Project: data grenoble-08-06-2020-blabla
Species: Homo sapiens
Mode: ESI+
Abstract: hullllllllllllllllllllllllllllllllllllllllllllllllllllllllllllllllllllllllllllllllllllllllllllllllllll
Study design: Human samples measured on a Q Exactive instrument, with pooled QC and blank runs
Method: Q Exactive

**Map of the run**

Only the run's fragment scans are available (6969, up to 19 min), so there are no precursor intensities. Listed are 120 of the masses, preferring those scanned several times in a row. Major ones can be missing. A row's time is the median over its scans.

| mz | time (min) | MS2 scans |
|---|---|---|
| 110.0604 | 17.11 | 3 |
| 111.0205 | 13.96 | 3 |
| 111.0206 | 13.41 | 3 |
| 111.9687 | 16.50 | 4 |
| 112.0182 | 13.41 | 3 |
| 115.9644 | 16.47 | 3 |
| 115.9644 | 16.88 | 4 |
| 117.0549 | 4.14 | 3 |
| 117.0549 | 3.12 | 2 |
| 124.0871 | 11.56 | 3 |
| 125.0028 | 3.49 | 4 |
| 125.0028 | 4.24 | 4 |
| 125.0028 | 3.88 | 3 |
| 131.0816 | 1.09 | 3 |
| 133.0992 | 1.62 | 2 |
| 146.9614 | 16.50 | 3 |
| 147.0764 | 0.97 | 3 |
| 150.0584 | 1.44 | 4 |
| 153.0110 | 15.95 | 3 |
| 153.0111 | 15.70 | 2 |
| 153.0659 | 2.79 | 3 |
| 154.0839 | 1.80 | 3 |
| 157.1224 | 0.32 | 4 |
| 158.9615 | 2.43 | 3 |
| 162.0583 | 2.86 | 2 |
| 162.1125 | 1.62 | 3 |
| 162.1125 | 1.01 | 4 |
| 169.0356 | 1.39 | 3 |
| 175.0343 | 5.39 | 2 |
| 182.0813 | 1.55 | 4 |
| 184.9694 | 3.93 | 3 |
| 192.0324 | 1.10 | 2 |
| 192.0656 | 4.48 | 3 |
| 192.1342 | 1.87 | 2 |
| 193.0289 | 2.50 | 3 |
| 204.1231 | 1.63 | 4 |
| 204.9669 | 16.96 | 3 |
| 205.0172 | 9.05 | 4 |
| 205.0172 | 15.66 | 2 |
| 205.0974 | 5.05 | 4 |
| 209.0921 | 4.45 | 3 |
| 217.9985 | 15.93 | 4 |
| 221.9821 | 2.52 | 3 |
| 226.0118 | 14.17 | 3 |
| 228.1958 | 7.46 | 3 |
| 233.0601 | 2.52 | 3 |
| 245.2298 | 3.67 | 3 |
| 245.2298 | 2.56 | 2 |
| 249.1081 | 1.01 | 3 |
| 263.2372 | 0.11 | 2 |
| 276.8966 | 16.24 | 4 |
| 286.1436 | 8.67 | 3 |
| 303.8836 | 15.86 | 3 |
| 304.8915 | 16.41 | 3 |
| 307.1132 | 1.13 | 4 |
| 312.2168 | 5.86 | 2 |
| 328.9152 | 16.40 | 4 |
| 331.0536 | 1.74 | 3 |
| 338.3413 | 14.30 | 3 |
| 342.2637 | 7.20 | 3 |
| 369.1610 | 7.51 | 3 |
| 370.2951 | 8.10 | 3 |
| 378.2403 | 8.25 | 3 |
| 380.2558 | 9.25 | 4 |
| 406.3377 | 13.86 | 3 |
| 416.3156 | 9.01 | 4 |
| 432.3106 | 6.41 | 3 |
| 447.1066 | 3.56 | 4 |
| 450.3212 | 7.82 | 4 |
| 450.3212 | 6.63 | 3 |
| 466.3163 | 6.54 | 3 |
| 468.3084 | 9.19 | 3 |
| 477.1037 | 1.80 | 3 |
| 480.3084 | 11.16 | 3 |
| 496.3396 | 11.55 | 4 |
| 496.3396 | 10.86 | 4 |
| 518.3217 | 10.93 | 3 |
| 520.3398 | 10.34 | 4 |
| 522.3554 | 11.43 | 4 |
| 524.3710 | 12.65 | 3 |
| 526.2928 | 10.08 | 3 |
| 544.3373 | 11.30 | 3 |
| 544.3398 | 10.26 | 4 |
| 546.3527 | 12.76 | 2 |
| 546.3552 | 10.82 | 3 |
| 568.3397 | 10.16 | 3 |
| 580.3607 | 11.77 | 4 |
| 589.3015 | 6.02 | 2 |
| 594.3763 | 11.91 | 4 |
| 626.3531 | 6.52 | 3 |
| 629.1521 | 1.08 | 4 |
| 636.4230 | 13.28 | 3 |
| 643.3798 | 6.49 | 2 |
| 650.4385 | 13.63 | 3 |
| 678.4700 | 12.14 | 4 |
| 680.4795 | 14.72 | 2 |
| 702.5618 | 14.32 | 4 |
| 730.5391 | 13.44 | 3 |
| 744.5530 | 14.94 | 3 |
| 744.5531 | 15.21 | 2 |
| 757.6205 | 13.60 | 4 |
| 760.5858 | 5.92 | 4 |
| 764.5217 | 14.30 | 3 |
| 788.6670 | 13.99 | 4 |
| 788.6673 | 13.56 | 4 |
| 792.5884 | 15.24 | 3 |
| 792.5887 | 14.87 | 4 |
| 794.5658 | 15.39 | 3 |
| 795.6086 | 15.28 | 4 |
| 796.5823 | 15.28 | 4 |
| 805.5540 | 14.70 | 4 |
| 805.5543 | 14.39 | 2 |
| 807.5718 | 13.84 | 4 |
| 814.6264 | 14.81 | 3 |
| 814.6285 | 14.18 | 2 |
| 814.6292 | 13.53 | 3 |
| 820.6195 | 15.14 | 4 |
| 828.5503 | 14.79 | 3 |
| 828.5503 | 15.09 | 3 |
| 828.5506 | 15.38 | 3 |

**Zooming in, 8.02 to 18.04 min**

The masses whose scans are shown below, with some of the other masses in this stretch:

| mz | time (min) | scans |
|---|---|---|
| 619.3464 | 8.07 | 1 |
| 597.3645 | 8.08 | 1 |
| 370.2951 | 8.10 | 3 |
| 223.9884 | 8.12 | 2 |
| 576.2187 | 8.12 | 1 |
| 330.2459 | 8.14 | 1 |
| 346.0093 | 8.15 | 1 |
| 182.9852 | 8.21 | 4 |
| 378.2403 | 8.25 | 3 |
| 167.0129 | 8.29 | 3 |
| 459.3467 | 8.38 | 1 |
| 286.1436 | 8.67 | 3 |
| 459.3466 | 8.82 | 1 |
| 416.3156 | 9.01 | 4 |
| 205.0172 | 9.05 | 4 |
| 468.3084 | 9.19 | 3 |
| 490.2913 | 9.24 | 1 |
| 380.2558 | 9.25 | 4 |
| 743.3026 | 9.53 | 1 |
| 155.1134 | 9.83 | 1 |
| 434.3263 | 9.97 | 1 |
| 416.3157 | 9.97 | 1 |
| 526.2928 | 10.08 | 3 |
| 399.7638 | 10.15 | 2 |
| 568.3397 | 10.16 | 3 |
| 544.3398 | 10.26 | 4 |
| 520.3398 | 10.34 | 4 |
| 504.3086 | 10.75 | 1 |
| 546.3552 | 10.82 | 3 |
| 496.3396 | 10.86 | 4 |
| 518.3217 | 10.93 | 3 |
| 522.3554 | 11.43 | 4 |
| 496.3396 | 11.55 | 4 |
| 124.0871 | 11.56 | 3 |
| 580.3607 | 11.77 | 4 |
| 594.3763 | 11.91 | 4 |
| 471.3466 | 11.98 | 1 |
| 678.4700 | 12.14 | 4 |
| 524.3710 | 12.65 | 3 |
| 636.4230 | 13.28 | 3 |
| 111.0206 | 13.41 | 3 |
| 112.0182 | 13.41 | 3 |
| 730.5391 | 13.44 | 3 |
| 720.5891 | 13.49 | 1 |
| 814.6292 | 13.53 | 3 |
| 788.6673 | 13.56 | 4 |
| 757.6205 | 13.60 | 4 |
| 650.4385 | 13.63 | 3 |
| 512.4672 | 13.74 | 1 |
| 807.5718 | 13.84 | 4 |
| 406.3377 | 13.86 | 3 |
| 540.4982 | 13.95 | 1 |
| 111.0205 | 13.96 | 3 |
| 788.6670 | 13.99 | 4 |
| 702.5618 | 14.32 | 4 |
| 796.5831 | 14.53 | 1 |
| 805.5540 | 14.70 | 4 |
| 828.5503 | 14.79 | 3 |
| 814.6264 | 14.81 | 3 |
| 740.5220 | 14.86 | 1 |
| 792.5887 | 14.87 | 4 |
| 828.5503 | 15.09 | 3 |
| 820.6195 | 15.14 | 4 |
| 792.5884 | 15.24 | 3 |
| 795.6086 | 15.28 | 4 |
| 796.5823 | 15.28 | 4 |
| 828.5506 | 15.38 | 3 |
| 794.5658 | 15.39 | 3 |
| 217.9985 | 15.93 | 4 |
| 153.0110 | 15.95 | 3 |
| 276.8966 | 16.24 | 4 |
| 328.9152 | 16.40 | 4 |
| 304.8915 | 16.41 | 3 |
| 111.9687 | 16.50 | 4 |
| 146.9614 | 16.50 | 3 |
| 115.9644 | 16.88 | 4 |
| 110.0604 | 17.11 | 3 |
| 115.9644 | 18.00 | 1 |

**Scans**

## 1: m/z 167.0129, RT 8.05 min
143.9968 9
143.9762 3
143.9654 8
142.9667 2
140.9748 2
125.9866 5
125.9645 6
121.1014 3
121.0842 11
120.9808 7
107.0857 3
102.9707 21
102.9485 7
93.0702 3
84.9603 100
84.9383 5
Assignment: Likely inorganic or metal-containing ion. Confidence 0.80.

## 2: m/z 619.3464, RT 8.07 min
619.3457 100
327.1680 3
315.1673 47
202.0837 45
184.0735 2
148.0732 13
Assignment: Likely Stercobilinogen, CCC1C(=O)NC(Cc2[nH]c(Cc3[nH]c(CC4NC(=O)C(C)C4CC)c(C)c3CCC(=O)O)c(CCC(=O)O)c2C)C1C (C33H48N4O6, [M+Na]+). Confidence 0.77.
Possible structures for C33H48N4O6 [M+Na]+ (probability):
  Stercobilinogen, CCC1C(=O)NC(Cc2[nH]c(Cc3[nH]c(CC4NC(=O)C(C)C4CC)c(C)c3CCC(=O)O)c(CCC(=O)O)c2C)C1C (77%)
  none of these (23%)
Peak assignments:
  619.3457 C33H48N4NaO6+ precursor
  315.1673 C13H23N4O5+
  148.0732 C7H11NNaO+

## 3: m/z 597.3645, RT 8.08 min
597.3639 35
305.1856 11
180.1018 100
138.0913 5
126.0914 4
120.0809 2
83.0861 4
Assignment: Appears at about the same time as scan 2, and together they fit one molecule, C33H48N4O6, as [M+Na]+ there and [M+H]+ here. Likely Stercobilinogen, CCC1C(=O)NC(Cc2[nH]c(Cc3[nH]c(CC4NC(=O)C(C)C4CC)c(C)c3CCC(=O)O)c(CCC(=O)O)c2C)C1C (C33H48N4O6, [M+H]+). Confidence 0.76.
Possible structures for C33H48N4O6 [M+H]+ (probability):
  Stercobilinogen, CCC1C(=O)NC(Cc2[nH]c(Cc3[nH]c(CC4NC(=O)C(C)C4CC)c(C)c3CCC(=O)O)c(CCC(=O)O)c2C)C1C (76%)
  none of these (24%)
Peak assignments:
  597.3639 C33H49N4O6+ precursor
  180.1018 C10H14NO2+
  138.0913 C8H12NO+

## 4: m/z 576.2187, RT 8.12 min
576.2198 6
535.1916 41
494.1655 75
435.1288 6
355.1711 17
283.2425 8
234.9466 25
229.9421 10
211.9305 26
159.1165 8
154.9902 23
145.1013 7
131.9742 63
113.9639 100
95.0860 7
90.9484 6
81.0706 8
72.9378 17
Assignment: Small ions: 145.1013 C11H13+, 95.0860 C7H11+, 81.0706 C6H9+. No confident formula. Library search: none.

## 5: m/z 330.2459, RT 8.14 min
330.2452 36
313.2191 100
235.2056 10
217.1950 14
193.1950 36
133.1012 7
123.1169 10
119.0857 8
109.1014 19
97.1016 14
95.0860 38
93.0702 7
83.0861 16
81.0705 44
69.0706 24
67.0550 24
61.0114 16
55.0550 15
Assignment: Best ion formula, uncertain: C18H36NO2S+. A better scan would help confirm this. Confidence 0.76.
Peak assignments:
  330.2452 C18H36NO2S+ precursor
  235.2056 C16H27O+
  217.1950 C16H25+
  193.1950 C14H25+
  133.1012 C10H13+
  123.1169 C9H15+
  119.0857 C9H11+
  109.1014 C8H13+
  97.1016 C7H13+
  95.0860 C7H11+
  93.0702 C7H9+
  83.0861 C6H11+
  81.0705 C6H9+
  69.0706 C5H9+
  67.0550 C5H7+
  61.0114 C2H5S+
  55.0550 C4H7+

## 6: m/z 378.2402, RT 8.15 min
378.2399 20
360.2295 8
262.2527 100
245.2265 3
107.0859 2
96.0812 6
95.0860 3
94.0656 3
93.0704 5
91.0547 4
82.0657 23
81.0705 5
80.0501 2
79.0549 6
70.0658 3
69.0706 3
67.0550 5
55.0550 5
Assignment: Composition C18H37NO5P+; not identified further.

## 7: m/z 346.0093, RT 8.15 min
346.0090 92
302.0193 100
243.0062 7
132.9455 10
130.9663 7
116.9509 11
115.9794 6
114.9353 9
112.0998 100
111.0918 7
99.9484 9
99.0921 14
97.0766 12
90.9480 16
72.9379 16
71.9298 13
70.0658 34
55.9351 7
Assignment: Likely iron adduct ion: FeC10H14N2O8+. Confidence 0.67.

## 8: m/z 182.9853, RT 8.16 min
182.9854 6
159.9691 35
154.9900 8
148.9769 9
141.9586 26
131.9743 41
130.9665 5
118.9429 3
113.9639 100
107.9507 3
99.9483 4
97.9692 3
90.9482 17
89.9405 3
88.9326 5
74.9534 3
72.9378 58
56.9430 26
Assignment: Likely inorganic or metal-containing ion. Confidence 0.80.

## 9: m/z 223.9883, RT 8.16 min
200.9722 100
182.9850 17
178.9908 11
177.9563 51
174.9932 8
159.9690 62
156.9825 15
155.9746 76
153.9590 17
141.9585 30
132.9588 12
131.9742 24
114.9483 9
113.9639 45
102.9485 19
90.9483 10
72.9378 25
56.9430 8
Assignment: Likely inorganic or metal-containing ion. Confidence 0.80.

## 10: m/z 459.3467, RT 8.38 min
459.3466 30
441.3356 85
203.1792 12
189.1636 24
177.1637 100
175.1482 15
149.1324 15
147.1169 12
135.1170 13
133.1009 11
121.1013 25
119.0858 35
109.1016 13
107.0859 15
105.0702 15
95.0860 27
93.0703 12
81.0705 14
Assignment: C29H47O4+; most likely C29H46O4 as [M+H]+. No structure assigned. Confidence 0.93. Class: Prenol lipids.
Peak assignments:
  459.3466 C29H47O4+ precursor
  203.1792 C15H23+
  189.1636 C14H21+
  177.1637 C13H21+
  175.1482 C13H19+
  149.1324 C11H17+
  147.1169 C11H15+
  135.1170 C10H15+
  133.1009 C10H13+
  121.1013 C9H13+
  119.0858 C9H11+
  109.1016 C8H13+
  107.0859 C8H11+
  105.0702 C8H9+
  95.0860 C7H11+
  93.0703 C7H9+
  81.0705 C6H9+

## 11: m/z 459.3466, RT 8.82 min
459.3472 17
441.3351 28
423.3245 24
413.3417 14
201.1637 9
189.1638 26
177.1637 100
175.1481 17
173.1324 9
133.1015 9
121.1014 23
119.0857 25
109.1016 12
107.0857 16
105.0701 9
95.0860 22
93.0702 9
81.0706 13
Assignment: C29H47O4+; most likely C29H46O4 as [M+H]+. No structure assigned. Confidence 0.93. Class: Prenol lipids.
Peak assignments:
  459.3472 C29H47O4+ precursor
  413.3417 C28H45O2+ loss of CH2O2
  201.1637 C15H21+
  189.1638 C14H21+
  177.1637 C13H21+
  175.1481 C13H19+
  173.1324 C13H17+
  133.1015 C10H13+
  121.1014 C9H13+
  119.0857 C9H11+
  109.1016 C8H13+
  107.0857 C8H11+
  105.0701 C8H9+
  95.0860 C7H11+
  93.0702 C7H9+
  81.0706 C6H9+

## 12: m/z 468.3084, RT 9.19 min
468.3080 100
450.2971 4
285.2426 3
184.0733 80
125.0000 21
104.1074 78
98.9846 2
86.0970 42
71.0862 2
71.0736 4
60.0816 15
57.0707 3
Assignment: [M+H]+ of LPC 14:0, C22H46NO7P (rule-based lipid annotation).
Peak assignments:
  468.3080 C22H47NO7P+ precursor
  285.2426 C17H33O3+
  184.0733 C5H15NO4P+
  125.0000 C2H6O4P+
  104.1074 C5H14NO+
  86.0970 C5H12N+
  60.0816 C3H10N+

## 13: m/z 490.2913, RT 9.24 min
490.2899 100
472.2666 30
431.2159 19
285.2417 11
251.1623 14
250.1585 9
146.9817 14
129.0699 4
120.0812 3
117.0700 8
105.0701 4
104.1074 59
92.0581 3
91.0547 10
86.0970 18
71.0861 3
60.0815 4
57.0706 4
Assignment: Appears at about the same time as scan 12, and the two masses fit one molecule, C22H46NO7P, as [M+H]+ there and [M+Na]+ here. Tentatively the lipid LPC 14:0 (C22H46NO7P, [M+Na]+). Confidence 0.58.
Peak assignments:
  490.2899 C22H46NNaO7P+ precursor
  251.1623 C13H24NaO3+
  250.1585 C11H25NO3P+
  146.9817 C2H5NaO4P+
  129.0699 C10H9+
  120.0812 C8H10N+
  117.0700 C9H9+
  105.0701 C8H9+
  104.1074 C5H14NO+
  91.0547 C7H7+
  86.0970 C5H12N+
  71.0861 C5H11+
  60.0815 C3H10N+
  57.0706 C4H9+

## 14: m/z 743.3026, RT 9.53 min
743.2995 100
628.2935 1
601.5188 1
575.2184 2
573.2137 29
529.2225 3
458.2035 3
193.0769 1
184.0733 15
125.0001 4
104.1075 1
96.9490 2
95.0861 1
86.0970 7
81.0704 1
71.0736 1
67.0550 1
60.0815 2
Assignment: Small ions: 86.0970 C5H12N+, 60.0815 C3H10N+. No confident formula. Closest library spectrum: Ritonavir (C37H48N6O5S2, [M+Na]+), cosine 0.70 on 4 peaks; too weak to name it.

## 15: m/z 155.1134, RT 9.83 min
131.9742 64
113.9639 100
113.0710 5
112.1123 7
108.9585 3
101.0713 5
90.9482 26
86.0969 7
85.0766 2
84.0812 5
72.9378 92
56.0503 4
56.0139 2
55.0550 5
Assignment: No confident formula. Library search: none.

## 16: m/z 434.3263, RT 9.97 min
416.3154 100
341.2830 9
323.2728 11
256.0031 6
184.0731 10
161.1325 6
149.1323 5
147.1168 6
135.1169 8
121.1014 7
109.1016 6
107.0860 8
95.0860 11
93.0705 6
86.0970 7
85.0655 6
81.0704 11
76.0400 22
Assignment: Putatively Glycolithocholic acid (C26H43NO4, [M+H]+): C(=O)(CCC(C)C1CCC2C3CCC4CC(O)CCC4(C)C3CCC12C)NCC(=O)O.
Peak assignments:
  161.1325 C12H17+
  149.1323 C11H17+
  147.1168 C11H15+
  135.1169 C10H15+
  121.1014 C9H13+
  109.1016 C8H13+
  107.0860 C8H11+
  95.0860 C7H11+
  93.0705 C7H9+
  85.0655 C5H9O+
  81.0704 C6H9+
  76.0400 C2H6NO2+

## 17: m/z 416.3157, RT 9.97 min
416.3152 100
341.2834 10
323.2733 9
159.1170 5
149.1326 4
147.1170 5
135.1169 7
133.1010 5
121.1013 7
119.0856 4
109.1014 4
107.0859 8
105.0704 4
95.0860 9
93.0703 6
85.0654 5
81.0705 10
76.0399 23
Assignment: Comes out with scan 16, and the two masses fit one molecule, C26H43NO4, as [M+H]+ there and [M+H-H2O]+ here. So this ion is probably C26H42NO3+.
Peak assignments:
  416.3152 C26H42NO3+ precursor
  159.1170 C12H15+
  149.1326 C11H17+
  147.1170 C11H15+
  135.1169 C10H15+
  133.1010 C10H13+
  121.1013 C9H13+
  119.0856 C9H11+
  109.1014 C8H13+
  107.0859 C8H11+
  105.0704 C8H9+
  95.0860 C7H11+
  93.0703 C7H9+
  85.0654 C5H9O+
  81.0705 C6H9+
  76.0399 C2H6NO2+

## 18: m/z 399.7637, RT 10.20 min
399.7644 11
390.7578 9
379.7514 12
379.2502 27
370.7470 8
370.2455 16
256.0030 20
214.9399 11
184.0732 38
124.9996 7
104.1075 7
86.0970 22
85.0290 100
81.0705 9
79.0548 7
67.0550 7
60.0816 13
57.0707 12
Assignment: Small ions: 104.1075 C5H14NO+, 86.0970 C5H12N+, 85.0290 C4H5O2+, 81.0705 C6H9+, 79.0548 C6H7+. Commonly read as 85.0290 (the acylcarnitine marker), though other structures fit. No confident formula. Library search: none.

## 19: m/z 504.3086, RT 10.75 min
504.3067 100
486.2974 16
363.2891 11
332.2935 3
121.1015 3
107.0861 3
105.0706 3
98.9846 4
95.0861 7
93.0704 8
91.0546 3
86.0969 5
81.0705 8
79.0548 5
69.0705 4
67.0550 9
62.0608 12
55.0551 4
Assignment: Lipid: LPE 20:3 (C25H46NO7P, [M+H]+). Double-bond position and branching are not determined.
Peak assignments:
  504.3067 C25H47NO7P+ precursor
  121.1015 C9H13+
  107.0861 C8H11+
  105.0706 C8H9+
  98.9846 H4O4P+
  95.0861 C7H11+
  93.0704 C7H9+
  91.0546 C7H7+
  81.0705 C6H9+
  79.0548 C6H7+
  69.0705 C5H9+
  67.0550 C5H7+
  62.0608 C2H8NO+
  55.0551 C4H7+

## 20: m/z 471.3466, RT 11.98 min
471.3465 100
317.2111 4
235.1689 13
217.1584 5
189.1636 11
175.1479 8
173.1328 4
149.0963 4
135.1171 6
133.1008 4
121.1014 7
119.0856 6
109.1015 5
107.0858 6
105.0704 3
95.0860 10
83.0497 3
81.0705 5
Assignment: Likely enoxolone, CC1(C(=O)O)CCC2(C)CCC3(C)C(=CC(=O)C4C5(C)CCC(O)C(C)(C)C5CCC43C)C2C1 (C30H46O4, [M+H]+). Confidence 0.85. Class: Prenol lipids.
Possible structures for C30H46O4 [M+H]+ (probability):
  enoxolone, CC1(C(=O)O)CCC2(C)CCC3(C)C(=CC(=O)C4C5(C)CCC(O)C(C)(C)C5CCC43C)C2C1 (85%)
  none of these (15%)
Peak assignments:
  471.3465 C30H47O4+ precursor
  217.1584 C15H21O+
  189.1636 C14H21+
  175.1479 C13H19+
  173.1328 C13H17+
  149.0963 C10H13O+
  135.1171 C10H15+
  133.1008 C10H13+
  121.1014 C9H13+
  119.0856 C9H11+
  109.1015 C8H13+
  107.0858 C8H11+
  105.0704 C8H9+
  95.0860 C7H11+
  83.0497 C5H7O+
  81.0705 C6H9+

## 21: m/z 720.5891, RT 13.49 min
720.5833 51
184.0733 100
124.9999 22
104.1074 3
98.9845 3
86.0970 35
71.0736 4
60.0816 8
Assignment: ether phosphatidylcholine; PC O-32:0; C40H82NO7P; [M+H]+.
Peak assignments:
  184.0733 C5H15NO4P+
  124.9999 C2H6O4P+
  86.0970 C5H12N+
  60.0816 C3H10N+

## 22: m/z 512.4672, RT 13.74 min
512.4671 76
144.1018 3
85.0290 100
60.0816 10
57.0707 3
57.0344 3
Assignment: Level 3: CAR 24:0 | C31H61NO4 | [M+H]+. The spectrum gives chain length, not branching or attachment site.
Peak assignments:
  512.4671 C31H62NO4+ precursor
  85.0290 C4H5O2+
  60.0816 C3H10N+

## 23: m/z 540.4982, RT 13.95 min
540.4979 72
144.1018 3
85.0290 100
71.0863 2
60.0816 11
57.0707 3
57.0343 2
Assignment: Composition C33H66NO4+; not identified further. Confidence 1.00. Class: Fatty Acyls.
Peak assignments:
  540.4979 C33H66NO4+ precursor
  85.0290 C4H5O2+
  60.0816 C3H10N+

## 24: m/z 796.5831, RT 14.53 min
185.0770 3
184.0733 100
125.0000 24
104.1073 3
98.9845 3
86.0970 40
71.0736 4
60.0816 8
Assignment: Composition C45H83NO8P+; not identified further. Confidence 0.94. Class: Glycerophospholipids.
Peak assignments:
  184.0733 C5H15NO4P+
  125.0000 C2H6O4P+
  86.0970 C5H12N+
  60.0816 C3H10N+

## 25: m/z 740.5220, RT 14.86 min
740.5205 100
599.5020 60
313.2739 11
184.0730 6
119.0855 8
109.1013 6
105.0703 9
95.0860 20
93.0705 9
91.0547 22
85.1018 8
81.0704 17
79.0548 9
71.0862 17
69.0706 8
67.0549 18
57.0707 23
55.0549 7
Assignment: Precursor ion composition C41H75NO8P+; no structure assigned.
Peak assignments:
  740.5205 C41H75NO8P+ precursor
  313.2739 C19H37O3+
  119.0855 C9H11+
  109.1013 C8H13+
  105.0703 C8H9+
  95.0860 C7H11+
  93.0705 C7H9+
  91.0547 C7H7+
  85.1018 C6H13+
  81.0704 C6H9+
  79.0548 C6H7+
  71.0862 C5H11+
  69.0706 C5H9+
  67.0549 C5H7+
  57.0707 C4H9+
  55.0549 C4H7+

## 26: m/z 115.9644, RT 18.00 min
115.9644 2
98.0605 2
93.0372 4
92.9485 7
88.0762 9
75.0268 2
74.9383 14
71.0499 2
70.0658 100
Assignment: No confident formula. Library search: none.

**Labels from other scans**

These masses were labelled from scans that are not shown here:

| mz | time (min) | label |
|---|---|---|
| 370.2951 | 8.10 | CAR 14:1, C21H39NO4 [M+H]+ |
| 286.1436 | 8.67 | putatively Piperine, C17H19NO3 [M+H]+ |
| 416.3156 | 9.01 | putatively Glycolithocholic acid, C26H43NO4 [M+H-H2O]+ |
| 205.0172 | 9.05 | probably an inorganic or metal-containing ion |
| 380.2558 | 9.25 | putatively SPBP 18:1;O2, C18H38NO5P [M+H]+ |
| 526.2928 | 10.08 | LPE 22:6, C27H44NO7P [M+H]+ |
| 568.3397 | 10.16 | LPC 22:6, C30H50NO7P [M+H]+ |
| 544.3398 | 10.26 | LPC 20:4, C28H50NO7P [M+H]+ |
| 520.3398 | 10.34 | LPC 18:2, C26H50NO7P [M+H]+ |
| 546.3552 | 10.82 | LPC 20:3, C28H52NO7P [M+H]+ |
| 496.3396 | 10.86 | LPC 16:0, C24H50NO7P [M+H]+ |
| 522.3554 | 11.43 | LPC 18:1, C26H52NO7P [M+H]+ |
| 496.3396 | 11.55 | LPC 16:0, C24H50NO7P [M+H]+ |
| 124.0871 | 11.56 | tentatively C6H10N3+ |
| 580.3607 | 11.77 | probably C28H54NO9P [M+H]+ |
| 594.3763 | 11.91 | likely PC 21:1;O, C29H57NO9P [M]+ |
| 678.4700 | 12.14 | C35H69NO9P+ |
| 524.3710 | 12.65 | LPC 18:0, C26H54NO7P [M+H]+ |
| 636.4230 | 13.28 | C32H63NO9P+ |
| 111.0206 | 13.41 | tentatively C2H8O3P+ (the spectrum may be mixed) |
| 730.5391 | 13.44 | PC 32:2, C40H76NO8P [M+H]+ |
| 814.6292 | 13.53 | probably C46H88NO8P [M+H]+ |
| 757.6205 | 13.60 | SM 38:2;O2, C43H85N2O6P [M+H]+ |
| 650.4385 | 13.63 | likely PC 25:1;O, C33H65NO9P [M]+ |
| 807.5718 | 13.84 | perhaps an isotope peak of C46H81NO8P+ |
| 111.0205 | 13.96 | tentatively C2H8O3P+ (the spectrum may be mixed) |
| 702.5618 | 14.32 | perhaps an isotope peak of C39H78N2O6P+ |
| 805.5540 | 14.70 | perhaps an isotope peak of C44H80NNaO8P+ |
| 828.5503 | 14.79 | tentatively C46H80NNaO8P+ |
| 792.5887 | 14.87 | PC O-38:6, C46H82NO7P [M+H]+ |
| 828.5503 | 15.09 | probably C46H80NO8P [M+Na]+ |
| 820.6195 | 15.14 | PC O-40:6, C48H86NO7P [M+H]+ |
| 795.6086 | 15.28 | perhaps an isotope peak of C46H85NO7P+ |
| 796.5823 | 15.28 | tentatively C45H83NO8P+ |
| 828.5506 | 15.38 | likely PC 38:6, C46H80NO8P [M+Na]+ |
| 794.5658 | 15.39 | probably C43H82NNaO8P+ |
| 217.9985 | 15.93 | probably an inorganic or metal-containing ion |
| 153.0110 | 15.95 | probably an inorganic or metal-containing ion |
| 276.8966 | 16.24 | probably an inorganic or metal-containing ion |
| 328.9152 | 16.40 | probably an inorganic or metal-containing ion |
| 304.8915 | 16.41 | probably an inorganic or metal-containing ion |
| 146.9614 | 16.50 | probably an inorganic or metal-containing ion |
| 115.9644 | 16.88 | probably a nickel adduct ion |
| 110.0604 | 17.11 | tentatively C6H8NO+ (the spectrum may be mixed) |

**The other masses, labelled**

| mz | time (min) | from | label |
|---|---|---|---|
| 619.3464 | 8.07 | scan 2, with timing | probably [M+Na]+ of the molecule that gives 597.3645 (likely Stercobilinogen) |
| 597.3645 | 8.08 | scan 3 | likely Stercobilinogen, C33H48N4O6 [M+H]+ |
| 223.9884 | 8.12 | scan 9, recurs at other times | probably an inorganic or metal-containing ion (perhaps background, or a peak's tail) |
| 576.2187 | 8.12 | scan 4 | unknown |
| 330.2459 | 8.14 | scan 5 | tentatively C18H36NO2S+ |
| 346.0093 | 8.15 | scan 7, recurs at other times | probably an iron adduct ion (perhaps background, or a peak's tail) |
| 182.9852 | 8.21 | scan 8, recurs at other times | probably an inorganic or metal-containing ion (perhaps background, or a peak's tail) |
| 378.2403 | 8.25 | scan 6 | probably C18H37NO5P+ |
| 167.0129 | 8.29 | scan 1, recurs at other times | probably an inorganic or metal-containing ion (perhaps background, or a peak's tail) |
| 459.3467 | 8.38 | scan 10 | probably C29H46O4 [M+H]+ |
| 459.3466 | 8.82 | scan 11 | probably C29H46O4 [M+H]+ |
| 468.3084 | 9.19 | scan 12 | LPC 14:0, C22H46NO7P [M+H]+ |
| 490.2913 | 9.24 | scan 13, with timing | probably [M+Na]+ of the molecule that gives 468.3084 (LPC 14:0) |
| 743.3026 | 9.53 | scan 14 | unknown |
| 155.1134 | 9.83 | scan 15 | unknown |
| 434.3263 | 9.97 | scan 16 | putatively Glycolithocholic acid, C26H43NO4 [M+H]+ |
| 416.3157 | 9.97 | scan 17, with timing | probably [M+H-H2O]+ of the molecule that gives 434.3263 (putatively Glycolithocholic acid) |
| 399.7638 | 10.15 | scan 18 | unknown |
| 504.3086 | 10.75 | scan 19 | LPE 20:3, C25H46NO7P [M+H]+ |
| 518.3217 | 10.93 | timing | probably [M+Na]+ of the molecule that gives 496.3396 (LPC 16:0) |
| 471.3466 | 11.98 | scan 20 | likely enoxolone, C30H46O4 [M+H]+ |
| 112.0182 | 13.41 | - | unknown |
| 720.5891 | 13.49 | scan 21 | PC O-32:0, C40H82NO7P [M+H]+ |
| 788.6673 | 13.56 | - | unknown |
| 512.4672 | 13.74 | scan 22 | CAR 24:0, C31H61NO4 [M+H]+ |
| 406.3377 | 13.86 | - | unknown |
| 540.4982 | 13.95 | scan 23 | C33H66NO4+ |
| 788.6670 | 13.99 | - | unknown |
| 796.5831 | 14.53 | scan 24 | C45H83NO8P+ |
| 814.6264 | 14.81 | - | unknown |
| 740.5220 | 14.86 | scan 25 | C41H75NO8P+ |
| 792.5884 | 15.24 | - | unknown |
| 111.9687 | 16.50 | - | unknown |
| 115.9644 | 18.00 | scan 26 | unknown |

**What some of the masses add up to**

- At 8.08 min, 2 masses probably come from one molecule, likely Stercobilinogen (C33H48N4O6): 597.3645 [M+H]+ and 619.3464 [M+Na]+.
- At 9.19 min, 2 masses probably come from one molecule, LPC 14:0 (C22H46NO7P): 468.3084 [M+H]+ and 490.2913 [M+Na]+.
- At 9.97 min, 2 masses probably come from one molecule, putatively Glycolithocholic acid (C26H43NO4): 434.3263 [M+H]+ and 416.3157 [M+H-H2O]+.
- At 10.86 min, 2 masses probably come from one molecule, LPC 16:0 (C24H50NO7P): 496.3396 [M+H]+ and 518.3217 [M+Na]+.